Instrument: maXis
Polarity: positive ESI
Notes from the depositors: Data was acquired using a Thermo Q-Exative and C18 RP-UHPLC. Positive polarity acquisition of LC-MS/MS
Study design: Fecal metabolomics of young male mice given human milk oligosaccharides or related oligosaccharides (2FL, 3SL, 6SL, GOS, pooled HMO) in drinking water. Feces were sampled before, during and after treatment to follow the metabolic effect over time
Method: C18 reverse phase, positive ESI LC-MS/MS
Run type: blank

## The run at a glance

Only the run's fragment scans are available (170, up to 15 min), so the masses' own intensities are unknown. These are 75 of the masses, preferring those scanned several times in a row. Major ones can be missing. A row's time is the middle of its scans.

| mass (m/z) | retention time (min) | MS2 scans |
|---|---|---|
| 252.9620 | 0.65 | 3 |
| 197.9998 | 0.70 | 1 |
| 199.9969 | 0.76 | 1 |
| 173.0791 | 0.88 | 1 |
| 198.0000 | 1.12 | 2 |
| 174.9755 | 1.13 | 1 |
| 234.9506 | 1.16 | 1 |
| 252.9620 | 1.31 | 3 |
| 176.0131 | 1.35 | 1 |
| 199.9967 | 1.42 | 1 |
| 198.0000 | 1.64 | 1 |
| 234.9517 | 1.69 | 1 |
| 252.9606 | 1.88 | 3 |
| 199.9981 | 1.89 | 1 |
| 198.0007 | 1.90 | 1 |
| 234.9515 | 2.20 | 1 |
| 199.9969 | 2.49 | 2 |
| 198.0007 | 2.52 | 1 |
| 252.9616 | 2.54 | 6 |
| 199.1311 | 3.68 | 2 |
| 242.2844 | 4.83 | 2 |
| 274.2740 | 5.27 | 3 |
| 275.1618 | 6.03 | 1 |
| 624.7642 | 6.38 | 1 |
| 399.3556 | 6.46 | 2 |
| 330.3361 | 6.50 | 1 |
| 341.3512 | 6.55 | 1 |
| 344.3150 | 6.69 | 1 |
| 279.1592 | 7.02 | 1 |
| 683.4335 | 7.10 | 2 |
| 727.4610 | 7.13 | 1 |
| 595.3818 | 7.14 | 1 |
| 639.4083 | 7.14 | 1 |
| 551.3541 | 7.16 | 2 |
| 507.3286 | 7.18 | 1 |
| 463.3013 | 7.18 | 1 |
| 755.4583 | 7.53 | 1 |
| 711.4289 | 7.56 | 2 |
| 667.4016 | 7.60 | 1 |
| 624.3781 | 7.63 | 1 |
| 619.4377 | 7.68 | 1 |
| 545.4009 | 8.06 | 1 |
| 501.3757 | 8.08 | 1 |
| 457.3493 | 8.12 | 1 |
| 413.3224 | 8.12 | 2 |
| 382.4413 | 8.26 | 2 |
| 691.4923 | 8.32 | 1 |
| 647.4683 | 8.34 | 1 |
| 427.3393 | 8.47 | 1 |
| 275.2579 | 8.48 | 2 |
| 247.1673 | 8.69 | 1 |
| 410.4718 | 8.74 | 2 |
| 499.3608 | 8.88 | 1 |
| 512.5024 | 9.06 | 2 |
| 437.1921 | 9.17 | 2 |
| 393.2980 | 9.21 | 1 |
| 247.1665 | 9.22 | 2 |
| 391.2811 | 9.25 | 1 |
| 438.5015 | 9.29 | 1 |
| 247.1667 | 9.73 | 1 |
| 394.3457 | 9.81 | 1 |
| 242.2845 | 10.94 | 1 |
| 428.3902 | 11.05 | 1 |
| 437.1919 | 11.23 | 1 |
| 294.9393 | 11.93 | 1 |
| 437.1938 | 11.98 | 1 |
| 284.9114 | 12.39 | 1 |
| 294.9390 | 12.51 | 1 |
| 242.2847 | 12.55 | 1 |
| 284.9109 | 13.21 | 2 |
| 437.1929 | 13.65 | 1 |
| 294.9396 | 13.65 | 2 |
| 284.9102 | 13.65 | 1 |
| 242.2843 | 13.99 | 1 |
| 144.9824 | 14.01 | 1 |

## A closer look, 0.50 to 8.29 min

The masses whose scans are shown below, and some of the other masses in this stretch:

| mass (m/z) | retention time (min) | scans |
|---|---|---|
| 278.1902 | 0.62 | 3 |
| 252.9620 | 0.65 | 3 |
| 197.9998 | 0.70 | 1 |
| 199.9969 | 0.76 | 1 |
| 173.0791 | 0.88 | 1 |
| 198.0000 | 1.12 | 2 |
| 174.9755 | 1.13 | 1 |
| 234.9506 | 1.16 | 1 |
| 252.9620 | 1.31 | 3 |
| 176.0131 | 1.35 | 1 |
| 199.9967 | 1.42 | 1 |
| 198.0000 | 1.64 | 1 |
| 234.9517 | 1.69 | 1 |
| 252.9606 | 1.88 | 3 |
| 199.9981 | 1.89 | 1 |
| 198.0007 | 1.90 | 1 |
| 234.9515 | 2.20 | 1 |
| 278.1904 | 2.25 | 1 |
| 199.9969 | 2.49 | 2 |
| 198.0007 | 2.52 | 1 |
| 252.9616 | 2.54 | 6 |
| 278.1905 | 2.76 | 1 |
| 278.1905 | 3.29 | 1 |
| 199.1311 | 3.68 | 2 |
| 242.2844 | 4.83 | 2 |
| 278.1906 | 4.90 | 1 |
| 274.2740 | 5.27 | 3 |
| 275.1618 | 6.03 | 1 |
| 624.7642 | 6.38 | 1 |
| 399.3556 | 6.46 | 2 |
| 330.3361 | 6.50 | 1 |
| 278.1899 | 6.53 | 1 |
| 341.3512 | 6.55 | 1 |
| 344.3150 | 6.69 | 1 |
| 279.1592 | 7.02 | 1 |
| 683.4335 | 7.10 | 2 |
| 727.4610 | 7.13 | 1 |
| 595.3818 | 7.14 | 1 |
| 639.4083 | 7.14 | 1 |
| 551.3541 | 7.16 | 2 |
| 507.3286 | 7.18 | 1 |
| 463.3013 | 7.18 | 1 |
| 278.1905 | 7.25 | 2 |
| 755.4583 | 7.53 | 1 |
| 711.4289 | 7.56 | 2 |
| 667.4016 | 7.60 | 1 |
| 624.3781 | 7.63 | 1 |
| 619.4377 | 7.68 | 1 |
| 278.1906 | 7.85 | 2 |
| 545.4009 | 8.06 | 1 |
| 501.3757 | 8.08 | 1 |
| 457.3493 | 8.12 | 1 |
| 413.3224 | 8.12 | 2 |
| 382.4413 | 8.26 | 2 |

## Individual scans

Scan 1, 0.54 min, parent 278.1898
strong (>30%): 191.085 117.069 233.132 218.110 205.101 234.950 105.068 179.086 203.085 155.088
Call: The ion is C20H24N+. A better scan would help confirm this.

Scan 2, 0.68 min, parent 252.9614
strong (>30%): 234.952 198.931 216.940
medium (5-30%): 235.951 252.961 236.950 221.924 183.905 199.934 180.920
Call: Reads as inorganic or metal-containing ion.

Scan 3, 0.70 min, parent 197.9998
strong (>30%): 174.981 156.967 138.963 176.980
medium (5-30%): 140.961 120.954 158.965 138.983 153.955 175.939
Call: Reads as inorganic or metal-containing ion.

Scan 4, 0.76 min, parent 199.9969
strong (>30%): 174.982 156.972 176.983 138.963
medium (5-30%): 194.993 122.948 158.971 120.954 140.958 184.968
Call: Reads as inorganic or metal-containing ion.

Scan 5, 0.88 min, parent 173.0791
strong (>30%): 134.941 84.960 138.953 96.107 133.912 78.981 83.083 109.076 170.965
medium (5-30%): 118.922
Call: By mass alone: 109.076 C6H9N2+.

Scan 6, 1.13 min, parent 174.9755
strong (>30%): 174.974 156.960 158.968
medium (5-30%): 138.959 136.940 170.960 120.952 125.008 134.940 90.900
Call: Reads as inorganic or metal-containing ion.

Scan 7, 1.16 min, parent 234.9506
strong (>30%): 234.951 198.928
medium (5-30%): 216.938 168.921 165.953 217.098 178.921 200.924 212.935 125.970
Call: Reads as inorganic or metal-containing ion.

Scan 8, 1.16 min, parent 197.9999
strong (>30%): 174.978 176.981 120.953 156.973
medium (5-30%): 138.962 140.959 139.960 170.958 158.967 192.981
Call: Reads as inorganic or metal-containing ion.

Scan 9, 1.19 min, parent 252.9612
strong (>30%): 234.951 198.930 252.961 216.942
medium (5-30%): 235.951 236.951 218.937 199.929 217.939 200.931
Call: Reads as inorganic or metal-containing ion.

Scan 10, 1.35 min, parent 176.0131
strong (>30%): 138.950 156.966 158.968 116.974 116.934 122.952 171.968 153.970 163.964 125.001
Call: Reads as inorganic or metal-containing ion.

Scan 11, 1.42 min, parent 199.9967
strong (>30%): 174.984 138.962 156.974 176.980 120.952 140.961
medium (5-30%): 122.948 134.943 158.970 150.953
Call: Reads as inorganic or metal-containing ion. A better scan would help confirm this.

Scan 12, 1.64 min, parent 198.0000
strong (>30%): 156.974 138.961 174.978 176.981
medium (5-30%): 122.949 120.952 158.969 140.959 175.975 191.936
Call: Reads as inorganic or metal-containing ion.

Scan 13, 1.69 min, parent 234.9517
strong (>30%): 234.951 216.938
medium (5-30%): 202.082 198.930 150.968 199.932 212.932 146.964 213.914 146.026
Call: Reads as inorganic or metal-containing ion.

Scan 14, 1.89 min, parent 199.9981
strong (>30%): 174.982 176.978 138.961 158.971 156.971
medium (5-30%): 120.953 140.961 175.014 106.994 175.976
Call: Reads as inorganic or metal-containing ion.

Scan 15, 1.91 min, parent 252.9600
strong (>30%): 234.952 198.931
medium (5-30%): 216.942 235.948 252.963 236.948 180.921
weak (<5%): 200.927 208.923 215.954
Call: Reads as inorganic or metal-containing ion.

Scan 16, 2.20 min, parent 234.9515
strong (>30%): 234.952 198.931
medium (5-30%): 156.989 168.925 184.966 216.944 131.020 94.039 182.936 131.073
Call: Reads as inorganic or metal-containing ion.

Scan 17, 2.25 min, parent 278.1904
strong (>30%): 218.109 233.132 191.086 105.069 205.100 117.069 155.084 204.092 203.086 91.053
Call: The ion is C20H24N+. A better scan would help confirm this.
Peaks:
  91.053 C7H7+
  105.069 C8H9+
  117.069 C9H9+
  204.092 C16H12+•
  205.100 C16H13+
  218.109 C17H14+•
  233.132 C18H17+

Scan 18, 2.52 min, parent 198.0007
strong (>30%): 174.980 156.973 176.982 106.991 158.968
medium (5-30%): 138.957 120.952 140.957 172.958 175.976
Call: Reads as inorganic or metal-containing ion.

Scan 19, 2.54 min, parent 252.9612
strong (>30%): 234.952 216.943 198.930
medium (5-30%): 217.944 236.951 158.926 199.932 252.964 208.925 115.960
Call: Reads as inorganic or metal-containing ion.

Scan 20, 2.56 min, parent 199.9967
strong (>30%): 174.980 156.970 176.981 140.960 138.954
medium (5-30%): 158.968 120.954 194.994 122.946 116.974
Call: Reads as inorganic or metal-containing ion.

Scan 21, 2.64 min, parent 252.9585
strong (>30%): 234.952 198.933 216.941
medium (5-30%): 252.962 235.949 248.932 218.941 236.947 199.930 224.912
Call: Reads as inorganic or metal-containing ion.

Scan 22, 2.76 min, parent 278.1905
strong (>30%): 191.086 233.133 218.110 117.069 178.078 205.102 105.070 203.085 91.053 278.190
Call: The ion is C20H24N+.

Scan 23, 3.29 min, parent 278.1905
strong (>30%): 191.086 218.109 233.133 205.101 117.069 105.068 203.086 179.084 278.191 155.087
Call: The ion is C20H24N+. A better scan would help confirm this.
Peaks:
  117.069 C9H9+
  179.084 C14H11+
  191.086 C15H11+
  205.101 C16H13+
  218.109 C17H14+•
  278.191 C20H24N+ (precursor)

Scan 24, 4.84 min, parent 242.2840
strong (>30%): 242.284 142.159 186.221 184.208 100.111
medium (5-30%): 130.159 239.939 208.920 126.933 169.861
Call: The ion is C16H36N+.

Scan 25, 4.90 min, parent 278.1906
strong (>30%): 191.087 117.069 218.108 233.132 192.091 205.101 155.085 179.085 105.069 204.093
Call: The ion is C20H24N+. Likely class: Dibenzocycloheptenes. A better scan would help confirm this.
Peaks:
  105.069 C8H9+
  155.085 C12H11+
  179.085 C14H11+
  204.093 C16H12+•
  205.101 C16H13+
  218.108 C17H14+•
  233.132 C18H17+

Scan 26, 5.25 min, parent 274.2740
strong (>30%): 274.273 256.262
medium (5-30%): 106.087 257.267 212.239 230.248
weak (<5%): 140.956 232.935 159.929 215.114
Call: The ion is C16H36NO2+.

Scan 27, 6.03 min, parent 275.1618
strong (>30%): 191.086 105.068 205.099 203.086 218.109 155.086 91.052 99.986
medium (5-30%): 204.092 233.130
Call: No confident match or formula.

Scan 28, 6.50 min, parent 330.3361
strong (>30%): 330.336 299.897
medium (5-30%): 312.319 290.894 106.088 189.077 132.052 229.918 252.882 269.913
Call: Ion formula probably C20H44NO2+. A better scan would help confirm this. Much of the strong signal is not assigned to this ion.

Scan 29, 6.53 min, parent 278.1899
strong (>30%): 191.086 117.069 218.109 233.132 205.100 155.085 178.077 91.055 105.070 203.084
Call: The ion is C20H24N+. Likely class: Dibenzocycloheptenes.
Peaks:
  91.055 C7H7+
  105.070 C8H9+
  117.069 C9H9+
  155.085 C12H11+
  178.077 C14H10+•
  205.100 C16H13+
  218.109 C17H14+•
  233.132 C18H17+

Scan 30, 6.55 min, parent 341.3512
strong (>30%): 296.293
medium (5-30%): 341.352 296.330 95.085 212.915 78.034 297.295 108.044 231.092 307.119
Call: Mass differences fit CH3NO to 296.330, C2H7N to 296.293. By mass alone: 108.044 C6H6NO+, 78.034 C5H4N+.

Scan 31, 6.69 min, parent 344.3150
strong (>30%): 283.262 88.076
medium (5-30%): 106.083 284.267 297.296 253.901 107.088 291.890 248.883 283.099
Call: The ion is C20H42NO3+. A better scan would help confirm this. Much of the strong signal is not assigned to this ion.

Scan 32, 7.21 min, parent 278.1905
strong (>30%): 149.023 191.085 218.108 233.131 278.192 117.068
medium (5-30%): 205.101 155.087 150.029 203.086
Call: The ion is C20H24N+. A better scan would help confirm this.

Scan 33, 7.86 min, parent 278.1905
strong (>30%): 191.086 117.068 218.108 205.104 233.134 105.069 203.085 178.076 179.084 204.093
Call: The ion is C20H24N+. A better scan would help confirm this.

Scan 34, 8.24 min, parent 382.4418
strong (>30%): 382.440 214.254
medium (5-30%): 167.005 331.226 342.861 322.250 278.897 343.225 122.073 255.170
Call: Ion formula probably C26H56N+. A better scan would help confirm this.

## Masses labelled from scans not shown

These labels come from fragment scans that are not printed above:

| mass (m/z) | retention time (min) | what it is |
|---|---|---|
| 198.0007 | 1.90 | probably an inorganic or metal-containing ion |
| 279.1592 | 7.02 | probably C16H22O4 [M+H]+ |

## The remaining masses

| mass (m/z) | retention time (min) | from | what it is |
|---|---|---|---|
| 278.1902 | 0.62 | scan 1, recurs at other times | probably C20H24N+ (perhaps background, or a peak's tail) |
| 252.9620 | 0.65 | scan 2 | probably an inorganic or metal-containing ion |
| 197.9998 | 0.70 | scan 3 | probably an inorganic or metal-containing ion |
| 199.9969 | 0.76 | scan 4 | probably an inorganic or metal-containing ion |
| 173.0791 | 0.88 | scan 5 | unknown |
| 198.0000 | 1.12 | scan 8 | probably an inorganic or metal-containing ion |
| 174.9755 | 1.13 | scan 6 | probably an inorganic or metal-containing ion |
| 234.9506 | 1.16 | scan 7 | probably an inorganic or metal-containing ion |
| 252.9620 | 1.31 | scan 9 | probably an inorganic or metal-containing ion |
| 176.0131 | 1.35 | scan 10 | probably an inorganic or metal-containing ion |
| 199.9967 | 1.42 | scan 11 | probably an inorganic or metal-containing ion |
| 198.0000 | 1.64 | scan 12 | probably an inorganic or metal-containing ion |
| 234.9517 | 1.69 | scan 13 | probably an inorganic or metal-containing ion |
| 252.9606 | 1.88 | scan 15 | probably an inorganic or metal-containing ion |
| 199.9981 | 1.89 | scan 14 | probably an inorganic or metal-containing ion |
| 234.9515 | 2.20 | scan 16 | probably an inorganic or metal-containing ion |
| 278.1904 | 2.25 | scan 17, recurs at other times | probably C20H24N+ (perhaps background, or a peak's tail) |
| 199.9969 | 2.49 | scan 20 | probably an inorganic or metal-containing ion |
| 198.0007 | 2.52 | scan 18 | probably an inorganic or metal-containing ion |
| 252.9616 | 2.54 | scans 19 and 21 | probably an inorganic or metal-containing ion |
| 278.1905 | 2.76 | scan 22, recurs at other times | probably C20H24N+ (perhaps background, or a peak's tail) |
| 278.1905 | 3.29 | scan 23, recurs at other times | probably C20H24N+ (perhaps background, or a peak's tail) |
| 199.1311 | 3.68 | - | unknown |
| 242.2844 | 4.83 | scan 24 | probably C16H36N+ |
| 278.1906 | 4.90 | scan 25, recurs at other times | probably C20H24N+ (perhaps background, or a peak's tail) |
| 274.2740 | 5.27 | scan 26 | probably C16H36NO2+ |
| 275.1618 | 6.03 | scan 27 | unknown |
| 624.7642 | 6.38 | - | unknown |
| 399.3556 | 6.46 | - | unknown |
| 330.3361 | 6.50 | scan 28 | tentatively C20H44NO2+ (the spectrum may be mixed) |
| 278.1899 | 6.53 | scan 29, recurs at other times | C20H24N+ (perhaps background, or a peak's tail) |
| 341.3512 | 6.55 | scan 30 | unknown |
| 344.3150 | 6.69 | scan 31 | probably C20H42NO3+ (the spectrum may be mixed) |
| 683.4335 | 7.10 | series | likely an ethoxylated polymer, one of a series 44.026 Da apart in neutral mass |
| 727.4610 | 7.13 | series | likely an ethoxylated polymer, one of a series 44.026 Da apart in neutral mass |
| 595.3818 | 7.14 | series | likely an ethoxylated polymer, one of a series 44.026 Da apart in neutral mass |
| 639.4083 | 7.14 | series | likely an ethoxylated polymer, one of a series 44.026 Da apart in neutral mass |
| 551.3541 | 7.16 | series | likely an ethoxylated polymer, one of a series 44.026 Da apart in neutral mass |
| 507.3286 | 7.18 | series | likely an ethoxylated polymer, one of a series 44.026 Da apart in neutral mass |
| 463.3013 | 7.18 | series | likely an ethoxylated polymer, one of a series 44.026 Da apart in neutral mass |
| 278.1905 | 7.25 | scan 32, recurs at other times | probably C20H24N+ (perhaps background, or a peak's tail) |
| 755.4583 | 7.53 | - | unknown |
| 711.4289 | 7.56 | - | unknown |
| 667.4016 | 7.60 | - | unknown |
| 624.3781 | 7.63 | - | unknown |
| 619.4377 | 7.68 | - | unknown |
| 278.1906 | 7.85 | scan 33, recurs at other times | probably C20H24N+ (perhaps background, or a peak's tail) |
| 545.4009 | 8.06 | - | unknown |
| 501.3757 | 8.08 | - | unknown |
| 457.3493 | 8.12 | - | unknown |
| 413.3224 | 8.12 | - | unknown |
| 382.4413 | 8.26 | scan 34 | tentatively C26H56N+ |